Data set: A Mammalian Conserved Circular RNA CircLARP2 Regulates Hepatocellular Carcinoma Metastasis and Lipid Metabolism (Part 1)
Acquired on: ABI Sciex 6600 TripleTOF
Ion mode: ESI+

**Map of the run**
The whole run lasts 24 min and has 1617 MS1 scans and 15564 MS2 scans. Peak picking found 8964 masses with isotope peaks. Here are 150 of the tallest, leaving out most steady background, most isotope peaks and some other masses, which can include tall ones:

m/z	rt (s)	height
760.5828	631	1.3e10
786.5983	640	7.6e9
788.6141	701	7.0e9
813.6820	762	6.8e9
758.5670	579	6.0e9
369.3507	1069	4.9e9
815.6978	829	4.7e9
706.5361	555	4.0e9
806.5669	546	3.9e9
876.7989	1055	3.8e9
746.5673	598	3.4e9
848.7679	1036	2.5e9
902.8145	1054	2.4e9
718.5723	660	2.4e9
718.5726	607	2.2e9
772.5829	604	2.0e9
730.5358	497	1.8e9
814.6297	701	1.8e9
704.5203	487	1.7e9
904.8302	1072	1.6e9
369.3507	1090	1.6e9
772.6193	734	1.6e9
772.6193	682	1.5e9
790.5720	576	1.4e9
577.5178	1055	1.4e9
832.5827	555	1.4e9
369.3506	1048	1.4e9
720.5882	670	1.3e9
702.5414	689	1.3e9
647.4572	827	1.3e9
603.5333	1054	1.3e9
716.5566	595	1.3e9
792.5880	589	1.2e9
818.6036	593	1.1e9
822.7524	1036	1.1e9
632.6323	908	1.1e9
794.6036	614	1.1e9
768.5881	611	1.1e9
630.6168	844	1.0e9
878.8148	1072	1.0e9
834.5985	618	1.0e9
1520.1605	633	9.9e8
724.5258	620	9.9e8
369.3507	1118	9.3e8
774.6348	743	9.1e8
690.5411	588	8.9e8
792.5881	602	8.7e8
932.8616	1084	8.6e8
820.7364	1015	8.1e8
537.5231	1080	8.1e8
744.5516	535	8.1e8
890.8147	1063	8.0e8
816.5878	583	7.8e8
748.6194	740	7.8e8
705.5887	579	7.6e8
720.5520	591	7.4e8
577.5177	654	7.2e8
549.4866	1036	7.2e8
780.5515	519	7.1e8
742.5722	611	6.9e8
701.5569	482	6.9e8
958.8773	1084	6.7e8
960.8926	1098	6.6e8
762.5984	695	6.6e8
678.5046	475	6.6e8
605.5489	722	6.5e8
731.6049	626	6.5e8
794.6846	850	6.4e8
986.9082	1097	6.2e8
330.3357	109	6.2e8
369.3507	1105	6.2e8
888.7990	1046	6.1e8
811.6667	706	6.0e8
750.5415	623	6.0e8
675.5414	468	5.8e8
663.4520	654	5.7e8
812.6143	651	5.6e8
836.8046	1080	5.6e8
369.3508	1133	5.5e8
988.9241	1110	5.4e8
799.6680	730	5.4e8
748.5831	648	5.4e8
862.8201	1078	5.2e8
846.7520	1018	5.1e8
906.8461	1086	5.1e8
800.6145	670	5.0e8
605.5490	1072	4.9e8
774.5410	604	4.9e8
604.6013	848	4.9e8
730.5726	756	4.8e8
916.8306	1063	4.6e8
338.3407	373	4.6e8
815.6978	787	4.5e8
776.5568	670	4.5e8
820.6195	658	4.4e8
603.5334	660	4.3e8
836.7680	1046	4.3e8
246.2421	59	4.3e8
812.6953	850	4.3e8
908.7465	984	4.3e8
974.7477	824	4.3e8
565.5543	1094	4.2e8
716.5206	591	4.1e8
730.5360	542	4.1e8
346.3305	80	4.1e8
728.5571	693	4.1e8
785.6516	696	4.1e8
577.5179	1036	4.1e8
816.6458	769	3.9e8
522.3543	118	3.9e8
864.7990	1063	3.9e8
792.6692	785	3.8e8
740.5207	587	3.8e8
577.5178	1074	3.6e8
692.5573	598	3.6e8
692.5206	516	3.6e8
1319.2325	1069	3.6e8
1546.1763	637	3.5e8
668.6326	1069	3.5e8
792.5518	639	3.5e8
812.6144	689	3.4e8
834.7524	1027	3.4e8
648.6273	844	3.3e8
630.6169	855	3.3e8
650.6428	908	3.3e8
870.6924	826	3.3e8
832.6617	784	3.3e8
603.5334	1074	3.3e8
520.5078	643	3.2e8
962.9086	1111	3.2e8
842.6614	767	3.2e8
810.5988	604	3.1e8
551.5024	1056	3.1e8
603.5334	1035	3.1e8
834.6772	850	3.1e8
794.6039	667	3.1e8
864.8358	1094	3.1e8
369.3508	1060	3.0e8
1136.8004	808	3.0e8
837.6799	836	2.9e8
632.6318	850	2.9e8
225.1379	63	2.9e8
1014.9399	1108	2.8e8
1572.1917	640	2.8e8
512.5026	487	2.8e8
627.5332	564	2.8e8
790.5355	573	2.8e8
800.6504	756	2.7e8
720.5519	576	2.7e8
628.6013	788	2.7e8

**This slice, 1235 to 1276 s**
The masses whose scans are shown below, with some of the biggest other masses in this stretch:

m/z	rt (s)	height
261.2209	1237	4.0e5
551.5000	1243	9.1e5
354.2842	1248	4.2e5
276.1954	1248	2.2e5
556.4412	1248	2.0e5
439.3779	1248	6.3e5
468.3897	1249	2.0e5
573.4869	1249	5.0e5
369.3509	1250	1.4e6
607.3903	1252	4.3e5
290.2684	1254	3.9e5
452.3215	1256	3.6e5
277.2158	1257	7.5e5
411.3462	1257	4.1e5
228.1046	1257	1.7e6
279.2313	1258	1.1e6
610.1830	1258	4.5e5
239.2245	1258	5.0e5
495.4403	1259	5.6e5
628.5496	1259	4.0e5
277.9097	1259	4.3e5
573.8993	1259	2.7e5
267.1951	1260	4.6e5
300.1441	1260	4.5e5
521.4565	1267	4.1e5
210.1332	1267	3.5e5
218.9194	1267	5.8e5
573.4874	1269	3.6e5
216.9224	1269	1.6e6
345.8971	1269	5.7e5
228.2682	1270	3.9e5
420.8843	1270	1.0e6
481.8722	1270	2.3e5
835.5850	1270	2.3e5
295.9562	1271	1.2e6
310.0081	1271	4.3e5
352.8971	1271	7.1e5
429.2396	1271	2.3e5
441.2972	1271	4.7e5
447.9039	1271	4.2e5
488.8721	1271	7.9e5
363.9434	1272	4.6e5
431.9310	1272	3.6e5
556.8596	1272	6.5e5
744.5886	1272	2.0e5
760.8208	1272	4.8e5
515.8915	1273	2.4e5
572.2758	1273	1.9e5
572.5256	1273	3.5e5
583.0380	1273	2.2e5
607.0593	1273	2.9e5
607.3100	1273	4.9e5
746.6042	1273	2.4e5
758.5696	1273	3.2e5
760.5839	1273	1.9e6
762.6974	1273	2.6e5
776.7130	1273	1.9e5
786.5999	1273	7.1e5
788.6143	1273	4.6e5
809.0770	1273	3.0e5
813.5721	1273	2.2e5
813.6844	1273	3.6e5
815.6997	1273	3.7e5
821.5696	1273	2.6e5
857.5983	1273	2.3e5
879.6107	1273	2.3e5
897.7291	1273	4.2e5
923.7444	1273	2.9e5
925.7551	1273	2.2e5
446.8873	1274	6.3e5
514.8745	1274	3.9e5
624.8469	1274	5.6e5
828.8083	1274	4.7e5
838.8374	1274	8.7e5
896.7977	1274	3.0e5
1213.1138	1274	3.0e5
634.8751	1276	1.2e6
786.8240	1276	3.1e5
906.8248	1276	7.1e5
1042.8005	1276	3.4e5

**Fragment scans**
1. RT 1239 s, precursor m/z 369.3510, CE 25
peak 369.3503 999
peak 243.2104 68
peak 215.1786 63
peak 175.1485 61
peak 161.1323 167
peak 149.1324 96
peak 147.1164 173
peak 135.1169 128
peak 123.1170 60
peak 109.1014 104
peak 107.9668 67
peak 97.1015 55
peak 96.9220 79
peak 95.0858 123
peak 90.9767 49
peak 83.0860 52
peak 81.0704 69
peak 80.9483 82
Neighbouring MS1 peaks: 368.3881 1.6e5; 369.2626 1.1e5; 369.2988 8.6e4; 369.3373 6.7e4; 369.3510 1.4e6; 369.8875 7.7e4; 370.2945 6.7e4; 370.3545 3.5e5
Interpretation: [M+H-H2O]+ of C27H46O; a weak lead is Cholesterol, CC(C)CCCC(C)C1CCC2C3CC=C4CC(O)CCC4(C)C3CCC12C or something close to it.
Candidates, with the chance of each: Cholesterol, CC(C)CCCC(C)C1CCC2C3CC=C4CC(O)CCC4(C)C3CCC12C as [M+H-H2O]+, p=0.26 | 5-beta-cholestan-3-beta,6-beta-diol, CC(C)CCCC(C)C1CCC2C3CC(O)C4CC(O)CCC4(C)C3CCC12C as [M+H-2H2O]+, p=0.15 | CCCCCCC(C)C1CCC2C3CC=C4CC(O)CCC4(C)C3CCC12C as [M+H-H2O]+, p=0.13 | CC(CCC(C)(C)C)C1CCC2C3CC=C4CC(O)CCC4(C)C3CCC12C as [M+H-H2O]+, p=0.06 | 5beta-cholestane-3alpha,7alpha-diol, CC(C)CCCC(C)C1CCC2C3C(O)CC4CC(O)CCC4(C)C3CCC12C as [M+H-2H2O]+, p=0.06 | other, p=0.34
Peak formulas, by exact mass: 369.3503 precursor | 243.2104 C18H27+ | 215.1786 C16H23+ | 175.1485 C13H19+ | 161.1323 C12H17+ | 149.1324 C11H17+ | 147.1164 C11H15+ | 135.1169 C10H15+ | 123.1170 C9H15+ | 109.1014 C8H13+ | 97.1015 C7H13+ | 95.0858 C7H11+ | 83.0860 C6H11+ | 81.0704 C6H9+

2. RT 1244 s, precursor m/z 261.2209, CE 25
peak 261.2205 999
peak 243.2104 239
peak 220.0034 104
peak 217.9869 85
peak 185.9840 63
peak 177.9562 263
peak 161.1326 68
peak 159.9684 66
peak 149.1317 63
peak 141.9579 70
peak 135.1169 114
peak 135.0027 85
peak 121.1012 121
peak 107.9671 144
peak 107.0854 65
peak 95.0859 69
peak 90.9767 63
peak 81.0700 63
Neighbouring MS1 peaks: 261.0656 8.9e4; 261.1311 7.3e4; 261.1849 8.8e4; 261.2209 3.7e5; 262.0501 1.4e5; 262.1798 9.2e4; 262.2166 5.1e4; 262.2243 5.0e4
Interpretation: Ion formula C18H29O+; adduct and structure open.
Peak formulas, by exact mass: 261.2205 precursor | 243.2104 C18H27+ loss of H2O | 161.1326 C12H17+ | 149.1317 C11H17+ | 135.1169 C10H15+ | 121.1012 C9H13+ | 107.0854 C8H11+ | 95.0859 C7H11+ | 81.0700 C6H9+

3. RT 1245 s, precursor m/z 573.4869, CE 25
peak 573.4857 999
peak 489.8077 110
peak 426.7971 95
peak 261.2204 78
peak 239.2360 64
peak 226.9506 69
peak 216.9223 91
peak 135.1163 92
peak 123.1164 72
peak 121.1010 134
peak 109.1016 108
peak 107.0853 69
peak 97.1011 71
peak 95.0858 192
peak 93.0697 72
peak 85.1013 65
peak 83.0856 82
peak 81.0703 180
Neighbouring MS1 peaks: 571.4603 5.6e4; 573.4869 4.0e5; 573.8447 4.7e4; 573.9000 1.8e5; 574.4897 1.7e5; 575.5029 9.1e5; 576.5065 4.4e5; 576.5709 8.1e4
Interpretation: Ion formula probably C37H65O4+.
Peak formulas, by exact mass: 573.4857 precursor | 135.1163 C10H15+ | 123.1164 C9H15+ | 121.1010 C9H13+ | 109.1016 C8H13+ | 107.0853 C8H11+ | 97.1011 C7H13+ | 95.0858 C7H11+ | 93.0697 C7H9+ | 85.1013 C6H13+ | 83.0856 C6H11+ | 81.0703 C6H9+

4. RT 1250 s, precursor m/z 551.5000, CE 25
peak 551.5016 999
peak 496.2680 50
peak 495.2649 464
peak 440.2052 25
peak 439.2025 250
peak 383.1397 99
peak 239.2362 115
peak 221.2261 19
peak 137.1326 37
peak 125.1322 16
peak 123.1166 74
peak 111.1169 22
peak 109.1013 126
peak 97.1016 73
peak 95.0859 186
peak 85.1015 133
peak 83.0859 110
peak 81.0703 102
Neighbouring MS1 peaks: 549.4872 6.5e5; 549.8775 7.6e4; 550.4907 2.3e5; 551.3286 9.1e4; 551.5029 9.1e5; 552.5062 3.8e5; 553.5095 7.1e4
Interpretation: Ion formula C35H67O4+; adduct and structure open.
Peak formulas, by exact mass: 551.5016 precursor | 239.2362 C16H31O+ | 221.2261 C16H29+ | 137.1326 C10H17+ | 123.1166 C9H15+ | 111.1169 C8H15+ | 109.1013 C8H13+ | 97.1016 C7H13+ | 95.0859 C7H11+ | 85.1015 C6H13+ | 83.0859 C6H11+ | 81.0703 C6H9+

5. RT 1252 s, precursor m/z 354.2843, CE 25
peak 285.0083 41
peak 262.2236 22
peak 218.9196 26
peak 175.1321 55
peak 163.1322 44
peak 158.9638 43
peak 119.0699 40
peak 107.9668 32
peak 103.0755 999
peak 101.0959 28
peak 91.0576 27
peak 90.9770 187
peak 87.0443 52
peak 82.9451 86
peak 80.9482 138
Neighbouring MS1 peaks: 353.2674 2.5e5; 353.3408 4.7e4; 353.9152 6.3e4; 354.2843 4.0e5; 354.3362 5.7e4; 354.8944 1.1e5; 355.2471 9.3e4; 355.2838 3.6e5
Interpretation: Ion formula probably C17H40NO6+.
Candidates for C17H36O6 [M+NH4]+, with the chance of each: CCCCOCCOCCOCOCCOCCOCCCC, p=0.33 | other, p=0.67
Peak formulas, by exact mass: 175.1321 C9H19O3+ | 163.1322 C8H19O3+ | 103.0755 C5H11O2+ | 87.0443 C4H7O2+

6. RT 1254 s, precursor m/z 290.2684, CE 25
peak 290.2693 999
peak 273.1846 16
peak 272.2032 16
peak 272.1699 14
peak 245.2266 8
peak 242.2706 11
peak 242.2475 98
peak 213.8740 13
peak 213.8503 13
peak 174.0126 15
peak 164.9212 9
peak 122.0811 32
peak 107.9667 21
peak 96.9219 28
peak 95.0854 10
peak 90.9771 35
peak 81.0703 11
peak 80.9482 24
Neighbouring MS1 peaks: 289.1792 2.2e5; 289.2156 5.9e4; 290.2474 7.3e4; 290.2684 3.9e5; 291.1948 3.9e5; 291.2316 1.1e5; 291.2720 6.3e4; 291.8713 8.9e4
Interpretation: Ion formula probably C16H36NO3+.

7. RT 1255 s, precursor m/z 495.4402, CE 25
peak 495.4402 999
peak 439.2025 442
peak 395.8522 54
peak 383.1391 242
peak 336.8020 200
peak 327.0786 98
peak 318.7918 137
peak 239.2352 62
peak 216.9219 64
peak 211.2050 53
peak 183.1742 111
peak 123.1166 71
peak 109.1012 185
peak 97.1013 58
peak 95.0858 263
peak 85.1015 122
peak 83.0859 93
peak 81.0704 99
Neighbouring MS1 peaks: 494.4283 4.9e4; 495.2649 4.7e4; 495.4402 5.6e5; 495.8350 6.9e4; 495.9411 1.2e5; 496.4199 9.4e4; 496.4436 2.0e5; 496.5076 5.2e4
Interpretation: Ion formula probably C31H59O4+. The call may need more than this one scan.

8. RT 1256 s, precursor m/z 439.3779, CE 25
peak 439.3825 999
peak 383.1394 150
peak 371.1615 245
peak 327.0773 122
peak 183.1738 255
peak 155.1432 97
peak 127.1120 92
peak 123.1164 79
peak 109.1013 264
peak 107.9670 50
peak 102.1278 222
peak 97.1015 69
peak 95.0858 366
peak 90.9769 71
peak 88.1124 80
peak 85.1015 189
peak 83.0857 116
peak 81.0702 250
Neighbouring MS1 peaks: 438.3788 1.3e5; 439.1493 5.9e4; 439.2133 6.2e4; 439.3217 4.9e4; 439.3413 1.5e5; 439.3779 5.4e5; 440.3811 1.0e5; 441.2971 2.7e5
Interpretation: Small ions: 155.1432 C10H19O+, 127.1120 C8H15O+, 123.1164 C9H15+, 109.1013 C8H13+, 102.1278 C6H16N+, 97.1015 C7H13+, 95.0858 C7H11+, 88.1124 C5H14N+, 85.1015 C6H13+, 83.0857 C6H11+, 81.0702 C6H9+. No confident formula. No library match.

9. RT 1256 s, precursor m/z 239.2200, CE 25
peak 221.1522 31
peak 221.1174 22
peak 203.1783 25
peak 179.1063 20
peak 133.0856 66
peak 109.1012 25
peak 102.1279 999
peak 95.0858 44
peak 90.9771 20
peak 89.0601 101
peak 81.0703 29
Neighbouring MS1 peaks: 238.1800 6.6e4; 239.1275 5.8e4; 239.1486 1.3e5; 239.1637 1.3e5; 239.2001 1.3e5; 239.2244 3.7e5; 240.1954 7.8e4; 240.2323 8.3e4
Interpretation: Small ions: 102.1279 C6H16N+. No confident formula. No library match.

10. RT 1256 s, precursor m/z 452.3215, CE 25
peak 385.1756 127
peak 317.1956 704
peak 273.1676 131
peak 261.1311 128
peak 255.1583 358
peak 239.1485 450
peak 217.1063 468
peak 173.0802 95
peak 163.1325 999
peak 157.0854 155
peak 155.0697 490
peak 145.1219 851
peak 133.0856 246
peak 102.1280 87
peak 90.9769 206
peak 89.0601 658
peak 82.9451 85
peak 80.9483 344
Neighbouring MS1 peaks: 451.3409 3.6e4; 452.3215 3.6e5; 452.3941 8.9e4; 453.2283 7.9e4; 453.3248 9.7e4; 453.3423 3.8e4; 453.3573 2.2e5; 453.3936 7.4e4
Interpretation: [M+NH4]+ of C22H42O8; probably Bis[2-(2-butoxyethoxy)ethyl] hexandioate, CCCCOCCOCCOC(=O)CCCCC(=O)OCCOCCOCCCC or a near isomer.
Candidates for C22H42O8 [M+NH4]+, with the chance of each: Bis[2-(2-butoxyethoxy)ethyl] hexandioate, CCCCOCCOCCOC(=O)CCCCC(=O)OCCOCCOCCCC, p=0.33 | bis[2-(2-butoxyethoxy)ethyl] 2-propylpropanedioate, CCCCOCCOCCOC(=O)C(CCC)C(=O)OCCOCCOCCCC, p=0.04 | bis[2-[2-(2-methylpropoxy)ethoxy]ethyl] hexanedioate, CC(C)COCCOCCOC(=O)CCCCC(=O)OCCOCCOCC(C)C, p=0.04 | bis[2-(2-butoxyethoxy)ethyl] 3-methylpentanedioate, CCCCOCCOCCOC(=O)CC(C)CC(=O)OCCOCCOCCCC, p=0.03 | other, p=0.56
Peak formulas, by exact mass: 239.1485 C10H23O6+ | 217.1063 C10H17O5+ | 173.0802 C8H13O4+ | 163.1325 C8H19O3+ | 157.0854 C8H13O3+ | 155.0697 C8H11O3+ | 145.1219 C8H17O2+ | 133.0856 C6H13O3+ | 89.0601 C4H9O2+

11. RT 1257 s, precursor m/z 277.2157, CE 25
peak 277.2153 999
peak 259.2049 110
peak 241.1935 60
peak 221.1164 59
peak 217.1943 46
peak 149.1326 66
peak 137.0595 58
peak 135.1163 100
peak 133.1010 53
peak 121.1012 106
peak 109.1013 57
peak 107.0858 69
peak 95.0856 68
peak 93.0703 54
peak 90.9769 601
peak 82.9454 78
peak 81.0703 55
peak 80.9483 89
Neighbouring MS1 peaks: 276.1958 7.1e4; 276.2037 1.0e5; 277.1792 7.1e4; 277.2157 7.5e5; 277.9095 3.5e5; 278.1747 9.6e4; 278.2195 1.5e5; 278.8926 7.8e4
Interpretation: Ion formula C18H29O2+; adduct and structure open.

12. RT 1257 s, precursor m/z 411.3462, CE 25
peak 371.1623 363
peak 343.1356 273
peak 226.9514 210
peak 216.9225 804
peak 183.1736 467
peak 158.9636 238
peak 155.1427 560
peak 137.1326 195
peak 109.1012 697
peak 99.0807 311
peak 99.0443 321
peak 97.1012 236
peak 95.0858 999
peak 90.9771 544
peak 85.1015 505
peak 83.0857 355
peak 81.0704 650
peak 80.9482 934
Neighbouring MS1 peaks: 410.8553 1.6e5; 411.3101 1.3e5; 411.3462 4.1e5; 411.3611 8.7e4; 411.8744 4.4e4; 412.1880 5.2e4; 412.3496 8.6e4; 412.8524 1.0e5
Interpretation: Ion formula probably C25H47O4+. The call may need more than this one scan.
Peak formulas, by exact mass: 183.1736 C12H23O+ | 155.1427 C10H19O+ | 137.1326 C10H17+ | 109.1012 C8H13+ | 99.0807 C6H11O+ | 99.0443 C5H7O2+ | 97.1012 C7H13+ | 95.0858 C7H11+ | 85.1015 C6H13+ | 83.0857 C6H11+ | 81.0704 C6H9+

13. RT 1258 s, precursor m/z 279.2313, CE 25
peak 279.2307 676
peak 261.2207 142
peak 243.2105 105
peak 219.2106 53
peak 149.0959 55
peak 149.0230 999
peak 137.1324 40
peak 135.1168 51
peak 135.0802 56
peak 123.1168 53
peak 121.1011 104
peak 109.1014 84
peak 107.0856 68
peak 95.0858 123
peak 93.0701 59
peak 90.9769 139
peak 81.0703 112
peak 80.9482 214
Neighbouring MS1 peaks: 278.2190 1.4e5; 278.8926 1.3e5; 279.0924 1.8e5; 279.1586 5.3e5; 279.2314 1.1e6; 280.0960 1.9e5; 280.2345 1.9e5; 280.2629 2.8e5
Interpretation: Ion formula C18H31O2+; adduct and structure open.

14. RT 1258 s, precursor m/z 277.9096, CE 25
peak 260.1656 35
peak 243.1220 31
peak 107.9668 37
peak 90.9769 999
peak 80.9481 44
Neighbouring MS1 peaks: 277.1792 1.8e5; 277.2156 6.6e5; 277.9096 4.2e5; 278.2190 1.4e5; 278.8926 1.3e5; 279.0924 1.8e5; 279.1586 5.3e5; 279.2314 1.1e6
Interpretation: Reads as inorganic or metal-containing ion.

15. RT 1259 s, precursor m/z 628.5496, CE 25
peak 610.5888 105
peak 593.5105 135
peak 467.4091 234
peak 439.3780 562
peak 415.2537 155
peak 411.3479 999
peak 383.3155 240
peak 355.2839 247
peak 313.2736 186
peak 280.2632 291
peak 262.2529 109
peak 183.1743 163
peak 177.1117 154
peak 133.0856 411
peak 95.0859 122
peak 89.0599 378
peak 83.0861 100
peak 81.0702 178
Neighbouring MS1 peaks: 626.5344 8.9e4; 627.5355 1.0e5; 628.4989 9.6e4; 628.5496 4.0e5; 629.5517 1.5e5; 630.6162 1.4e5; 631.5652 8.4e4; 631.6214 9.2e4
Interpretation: Ion formula C37H74NO6+; adduct and structure open. Class: Glycerolipids.
Peak formulas, by exact mass: 467.4091 C29H55O4+ | 439.3780 C27H51O4+ | 411.3479 C25H47O4+ | 383.3155 C23H43O4+ | 355.2839 C21H39O4+ | 313.2736 C19H37O3+ | 280.2632 C18H34NO+ | 262.2529 C18H32N+ | 183.1743 C12H23O+ | 95.0859 C7H11+ | 83.0861 C6H11+ | 81.0702 C6H9+

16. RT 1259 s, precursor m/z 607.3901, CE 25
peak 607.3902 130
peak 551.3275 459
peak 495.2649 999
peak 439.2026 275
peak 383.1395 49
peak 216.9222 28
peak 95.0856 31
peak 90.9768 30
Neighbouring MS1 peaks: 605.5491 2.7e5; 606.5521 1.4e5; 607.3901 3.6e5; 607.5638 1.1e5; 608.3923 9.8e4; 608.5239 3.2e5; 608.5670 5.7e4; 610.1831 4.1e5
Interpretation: Likely formula C38H55O4P ([M+H]+, ion C38H56O4P+). Class: Organic phosphoric acids and derivatives.
Candidates for C38H55O4P [M+H]+, with the chance of each: CC(C)(C)c1ccc(OP(=O)(Oc2ccc(C(C)(C)C)cc2C(C)(C)C)Oc2ccc(C(C)(C)C)cc2C(C)(C)C)cc1 (in silico), p=0.16 | (2-tert-butylphenyl) bis(2,4-ditert-butylphenyl) phosphate, CC(C)(C)c1ccc(OP(=O)(Oc2ccccc2C(C)(C)C)Oc2ccc(C(C)(C)C)cc2C(C)(C)C)c(C(C)(C)C)c1, p=0.04 | other, p=0.80
Peak formulas, by exact mass: 607.3902 precursor | 551.3275 C34H48O4P+ loss of C4H8 | 495.2649 C30H40O4P+ | 439.2026 C26H32O4P+

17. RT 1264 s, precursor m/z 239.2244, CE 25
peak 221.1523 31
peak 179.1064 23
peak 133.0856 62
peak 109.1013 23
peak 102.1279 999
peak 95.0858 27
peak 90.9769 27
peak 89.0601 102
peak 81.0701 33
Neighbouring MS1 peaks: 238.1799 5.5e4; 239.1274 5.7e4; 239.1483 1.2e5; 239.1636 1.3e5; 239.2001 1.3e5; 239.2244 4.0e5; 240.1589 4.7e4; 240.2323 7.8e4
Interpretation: Small ions: 102.1279 C6H16N+. No confident formula. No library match. The spectrum may be mixed.

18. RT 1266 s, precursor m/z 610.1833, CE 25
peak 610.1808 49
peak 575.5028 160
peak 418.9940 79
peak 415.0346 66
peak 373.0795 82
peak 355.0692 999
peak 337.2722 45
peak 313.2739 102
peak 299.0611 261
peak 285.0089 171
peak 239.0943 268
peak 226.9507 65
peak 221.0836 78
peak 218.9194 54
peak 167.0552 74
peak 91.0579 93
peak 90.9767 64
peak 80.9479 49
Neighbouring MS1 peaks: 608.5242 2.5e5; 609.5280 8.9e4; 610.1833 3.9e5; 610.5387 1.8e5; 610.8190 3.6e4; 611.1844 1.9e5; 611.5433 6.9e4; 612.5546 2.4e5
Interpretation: Reads as siloxane background ion.

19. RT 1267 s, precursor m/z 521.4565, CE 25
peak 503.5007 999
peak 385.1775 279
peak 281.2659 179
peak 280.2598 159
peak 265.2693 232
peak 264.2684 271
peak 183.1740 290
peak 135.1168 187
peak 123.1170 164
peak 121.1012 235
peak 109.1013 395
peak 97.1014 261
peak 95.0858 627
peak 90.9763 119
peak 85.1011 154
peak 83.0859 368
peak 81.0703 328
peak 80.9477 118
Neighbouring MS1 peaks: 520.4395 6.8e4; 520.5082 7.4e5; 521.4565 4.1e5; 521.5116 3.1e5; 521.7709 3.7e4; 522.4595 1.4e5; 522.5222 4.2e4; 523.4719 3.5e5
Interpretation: Small ions: 135.1168 C10H15+, 123.1170 C9H15+, 121.1012 C9H13+, 109.1013 C8H13+, 97.1014 C7H13+, 95.0858 C7H11+, 85.1011 C6H13+, 83.0859 C6H11+, 81.0703 C6H9+. No confident formula. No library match.

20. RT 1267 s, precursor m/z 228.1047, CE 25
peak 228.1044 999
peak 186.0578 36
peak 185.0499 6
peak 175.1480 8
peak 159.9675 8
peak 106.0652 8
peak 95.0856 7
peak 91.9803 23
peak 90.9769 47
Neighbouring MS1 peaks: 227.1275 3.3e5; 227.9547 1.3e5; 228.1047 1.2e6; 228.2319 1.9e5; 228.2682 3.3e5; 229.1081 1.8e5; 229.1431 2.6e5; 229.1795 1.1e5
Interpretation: Mass differences fit C3H6 to 186.0578. Small ions: 106.0652 C7H8N+, 95.0856 C7H11+. No confident formula. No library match.

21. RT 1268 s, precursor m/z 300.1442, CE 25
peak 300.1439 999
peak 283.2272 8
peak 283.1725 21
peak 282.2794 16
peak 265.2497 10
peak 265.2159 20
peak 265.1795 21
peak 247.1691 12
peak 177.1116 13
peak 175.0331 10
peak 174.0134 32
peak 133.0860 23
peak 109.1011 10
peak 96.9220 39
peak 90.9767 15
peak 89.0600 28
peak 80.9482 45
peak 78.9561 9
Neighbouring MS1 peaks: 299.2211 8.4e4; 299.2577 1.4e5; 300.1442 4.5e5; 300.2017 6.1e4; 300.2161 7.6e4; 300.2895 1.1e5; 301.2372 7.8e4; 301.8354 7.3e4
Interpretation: Small ions: 133.0860 C6H13O3+, 109.1011 C8H13+, 89.0600 C4H9O2+. Possible markers: 133.0860 (polyethylene glycol unit), 89.0600 (polyethylene glycol unit). No confident formula. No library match.

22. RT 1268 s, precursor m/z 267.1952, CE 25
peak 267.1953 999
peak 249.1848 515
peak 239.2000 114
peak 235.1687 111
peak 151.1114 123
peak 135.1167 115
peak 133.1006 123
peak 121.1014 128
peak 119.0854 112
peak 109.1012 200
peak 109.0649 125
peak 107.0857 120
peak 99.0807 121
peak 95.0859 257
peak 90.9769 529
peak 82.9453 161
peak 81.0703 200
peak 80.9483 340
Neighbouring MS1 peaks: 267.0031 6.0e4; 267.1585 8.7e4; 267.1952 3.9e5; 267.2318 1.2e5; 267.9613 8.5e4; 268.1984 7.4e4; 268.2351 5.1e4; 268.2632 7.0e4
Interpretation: Ion formula C16H27O3+; adduct and structure open.
Peak formulas, by exact mass: 267.1953 precursor | 249.1848 C16H25O2+ loss of H2O | 239.2000 C15H27O2+ loss of CO | 235.1687 C15H23O2+ loss of CH4O | 151.1114 C10H15O+ | 135.1167 C10H15+ | 133.1006 C10H13+ | 121.1014 C9H13+ | 119.0854 C9H11+ | 109.1012 C8H13+ | 109.0649 C7H9O+ | 107.0857 C8H11+ | 99.0807 C6H11O+ | 95.0859 C7H11+ | 81.0703 C6H9+

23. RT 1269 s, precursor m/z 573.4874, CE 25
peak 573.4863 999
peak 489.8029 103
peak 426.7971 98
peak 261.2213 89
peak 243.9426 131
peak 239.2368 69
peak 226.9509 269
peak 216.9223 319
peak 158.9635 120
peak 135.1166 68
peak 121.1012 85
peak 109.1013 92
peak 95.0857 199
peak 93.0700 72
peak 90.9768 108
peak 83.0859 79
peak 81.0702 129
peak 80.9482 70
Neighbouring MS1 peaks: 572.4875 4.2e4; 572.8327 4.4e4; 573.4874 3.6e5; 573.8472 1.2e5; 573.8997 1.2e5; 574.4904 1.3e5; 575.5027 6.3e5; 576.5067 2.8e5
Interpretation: Ion formula probably C37H65O4+.

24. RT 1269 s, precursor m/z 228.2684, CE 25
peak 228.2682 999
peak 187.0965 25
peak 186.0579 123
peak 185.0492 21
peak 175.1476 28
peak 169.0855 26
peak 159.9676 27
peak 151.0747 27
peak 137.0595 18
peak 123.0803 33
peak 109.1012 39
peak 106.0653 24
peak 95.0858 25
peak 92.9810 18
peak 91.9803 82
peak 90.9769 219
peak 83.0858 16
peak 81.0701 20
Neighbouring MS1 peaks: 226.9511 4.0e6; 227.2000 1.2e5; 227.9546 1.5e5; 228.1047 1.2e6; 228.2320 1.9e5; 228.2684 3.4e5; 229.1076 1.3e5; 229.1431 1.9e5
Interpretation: No confident formula. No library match. The spectrum may be mixed.

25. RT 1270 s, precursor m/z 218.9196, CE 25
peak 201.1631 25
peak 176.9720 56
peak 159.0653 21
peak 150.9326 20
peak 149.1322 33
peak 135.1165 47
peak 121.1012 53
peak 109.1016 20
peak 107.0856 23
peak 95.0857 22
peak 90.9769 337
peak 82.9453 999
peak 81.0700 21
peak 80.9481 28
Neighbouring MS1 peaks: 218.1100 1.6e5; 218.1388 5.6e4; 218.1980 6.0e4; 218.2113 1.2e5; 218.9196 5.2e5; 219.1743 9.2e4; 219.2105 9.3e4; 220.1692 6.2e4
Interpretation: Ion formula probably C3HCl2F3NaO2+.
Candidates for C3HCl2F3O2 [M+Na]+, with the chance of each: dichloromethyl 2,2,2-trifluoroacetate, O=C(OC(Cl)Cl)C(F)(F)F, p=0.36 | other, p=0.64
Peak formulas, by exact mass: 82.9453 CHCl2+

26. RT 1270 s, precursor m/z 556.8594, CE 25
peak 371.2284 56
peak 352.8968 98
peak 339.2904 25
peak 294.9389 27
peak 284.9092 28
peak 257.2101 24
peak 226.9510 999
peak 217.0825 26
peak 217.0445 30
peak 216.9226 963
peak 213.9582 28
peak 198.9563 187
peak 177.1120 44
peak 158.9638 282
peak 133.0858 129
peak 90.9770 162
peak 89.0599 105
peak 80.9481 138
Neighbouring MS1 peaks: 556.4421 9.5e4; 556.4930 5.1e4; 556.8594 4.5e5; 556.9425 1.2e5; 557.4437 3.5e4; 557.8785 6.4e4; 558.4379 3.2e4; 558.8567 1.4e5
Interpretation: Reads as inorganic or metal-containing ion.

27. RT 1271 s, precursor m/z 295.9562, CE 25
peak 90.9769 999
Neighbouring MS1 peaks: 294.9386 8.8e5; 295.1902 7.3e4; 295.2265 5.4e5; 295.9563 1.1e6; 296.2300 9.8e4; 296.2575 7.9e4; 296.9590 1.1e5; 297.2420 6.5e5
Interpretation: Reads as inorganic or metal-containing ion.

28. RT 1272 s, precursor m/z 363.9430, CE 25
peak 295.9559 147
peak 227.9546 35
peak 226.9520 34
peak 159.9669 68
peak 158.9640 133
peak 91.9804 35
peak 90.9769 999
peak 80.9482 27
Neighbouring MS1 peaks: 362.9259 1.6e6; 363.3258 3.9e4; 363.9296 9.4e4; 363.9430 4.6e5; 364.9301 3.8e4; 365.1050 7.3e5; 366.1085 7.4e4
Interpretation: Reads as inorganic or metal-containing ion.

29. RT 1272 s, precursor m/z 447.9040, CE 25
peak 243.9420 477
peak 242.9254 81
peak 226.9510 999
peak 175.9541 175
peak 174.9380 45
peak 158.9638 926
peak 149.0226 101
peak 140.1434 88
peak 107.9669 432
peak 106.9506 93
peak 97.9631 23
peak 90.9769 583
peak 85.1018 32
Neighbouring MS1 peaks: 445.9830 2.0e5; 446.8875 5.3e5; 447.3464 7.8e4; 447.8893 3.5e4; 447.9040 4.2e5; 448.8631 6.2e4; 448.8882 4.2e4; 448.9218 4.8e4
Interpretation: Reads as inorganic or metal-containing ion.

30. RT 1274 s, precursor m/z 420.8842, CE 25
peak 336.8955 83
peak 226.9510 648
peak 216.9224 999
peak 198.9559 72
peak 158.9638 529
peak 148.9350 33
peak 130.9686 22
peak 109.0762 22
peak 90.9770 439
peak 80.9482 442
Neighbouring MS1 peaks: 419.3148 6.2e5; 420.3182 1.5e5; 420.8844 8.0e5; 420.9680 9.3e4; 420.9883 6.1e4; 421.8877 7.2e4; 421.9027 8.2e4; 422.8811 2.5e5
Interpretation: Reads as inorganic or metal-containing ion.

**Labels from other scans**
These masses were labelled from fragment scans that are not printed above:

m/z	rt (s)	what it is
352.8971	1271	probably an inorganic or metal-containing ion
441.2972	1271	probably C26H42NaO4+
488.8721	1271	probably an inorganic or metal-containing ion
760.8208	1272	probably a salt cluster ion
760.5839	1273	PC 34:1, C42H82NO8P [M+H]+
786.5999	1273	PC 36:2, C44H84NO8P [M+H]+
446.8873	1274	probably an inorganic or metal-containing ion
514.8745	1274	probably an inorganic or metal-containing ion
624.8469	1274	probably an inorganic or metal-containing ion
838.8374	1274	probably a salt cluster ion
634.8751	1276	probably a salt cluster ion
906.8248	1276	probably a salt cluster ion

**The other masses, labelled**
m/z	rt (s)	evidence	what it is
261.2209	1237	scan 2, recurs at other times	C18H29O+ (perhaps background, or a peak's tail)
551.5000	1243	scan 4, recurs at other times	C35H67O4+ (perhaps background, or a peak's tail)
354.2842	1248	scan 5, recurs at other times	tentatively C17H40NO6+ (perhaps background, or a peak's tail)
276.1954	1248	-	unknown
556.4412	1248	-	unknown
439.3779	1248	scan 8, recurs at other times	unknown (perhaps background, or a peak's tail)
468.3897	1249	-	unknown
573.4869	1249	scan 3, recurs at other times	tentatively C37H65O4+ (perhaps background, or a peak's tail)
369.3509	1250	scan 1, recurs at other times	tentatively Cholesterol or an isomer, C27H46O [M+H-H2O]+ (perhaps background, or a peak's tail)
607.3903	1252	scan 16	probably C38H55O4P [M+H]+
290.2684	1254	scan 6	tentatively C16H36NO3+
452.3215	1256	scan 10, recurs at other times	likely Bis[2-(2-butoxyethoxy)ethyl] hexandioate or an isomer, C22H42O8 [M+NH4]+, usually a lab contaminant (perhaps background, or a peak's tail)
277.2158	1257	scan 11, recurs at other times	probably C18H29O2+ (perhaps background, or a peak's tail)
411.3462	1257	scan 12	tentatively C25H47O4+
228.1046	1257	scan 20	unknown
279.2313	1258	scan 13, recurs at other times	probably C18H31O2+ (perhaps background, or a peak's tail)
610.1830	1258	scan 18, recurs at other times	probably a siloxane background ion (perhaps background, or a peak's tail)
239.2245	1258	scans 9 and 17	unknown
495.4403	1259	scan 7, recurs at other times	tentatively C31H59O4+ (perhaps background, or a peak's tail)
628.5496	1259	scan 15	C37H74NO6+
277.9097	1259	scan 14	probably an inorganic or metal-containing ion
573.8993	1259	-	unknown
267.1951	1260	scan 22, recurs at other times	C16H27O3+ (perhaps background, or a peak's tail)
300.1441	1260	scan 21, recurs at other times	unknown (perhaps background, or a peak's tail)
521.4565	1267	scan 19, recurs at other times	unknown (perhaps background, or a peak's tail)
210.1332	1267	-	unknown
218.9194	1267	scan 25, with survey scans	probably an isotope peak of 216.9224, and not the ion that its scan alone suggests
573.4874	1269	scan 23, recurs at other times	tentatively C37H65O4+ (perhaps background, or a peak's tail)
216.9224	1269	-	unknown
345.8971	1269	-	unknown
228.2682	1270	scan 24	unknown
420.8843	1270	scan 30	probably an inorganic or metal-containing ion
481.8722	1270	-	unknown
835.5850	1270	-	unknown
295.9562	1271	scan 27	probably an inorganic or metal-containing ion
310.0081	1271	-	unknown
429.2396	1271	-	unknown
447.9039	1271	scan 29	probably an inorganic or metal-containing ion
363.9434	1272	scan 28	probably an inorganic or metal-containing ion
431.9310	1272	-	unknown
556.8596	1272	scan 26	probably an inorganic or metal-containing ion
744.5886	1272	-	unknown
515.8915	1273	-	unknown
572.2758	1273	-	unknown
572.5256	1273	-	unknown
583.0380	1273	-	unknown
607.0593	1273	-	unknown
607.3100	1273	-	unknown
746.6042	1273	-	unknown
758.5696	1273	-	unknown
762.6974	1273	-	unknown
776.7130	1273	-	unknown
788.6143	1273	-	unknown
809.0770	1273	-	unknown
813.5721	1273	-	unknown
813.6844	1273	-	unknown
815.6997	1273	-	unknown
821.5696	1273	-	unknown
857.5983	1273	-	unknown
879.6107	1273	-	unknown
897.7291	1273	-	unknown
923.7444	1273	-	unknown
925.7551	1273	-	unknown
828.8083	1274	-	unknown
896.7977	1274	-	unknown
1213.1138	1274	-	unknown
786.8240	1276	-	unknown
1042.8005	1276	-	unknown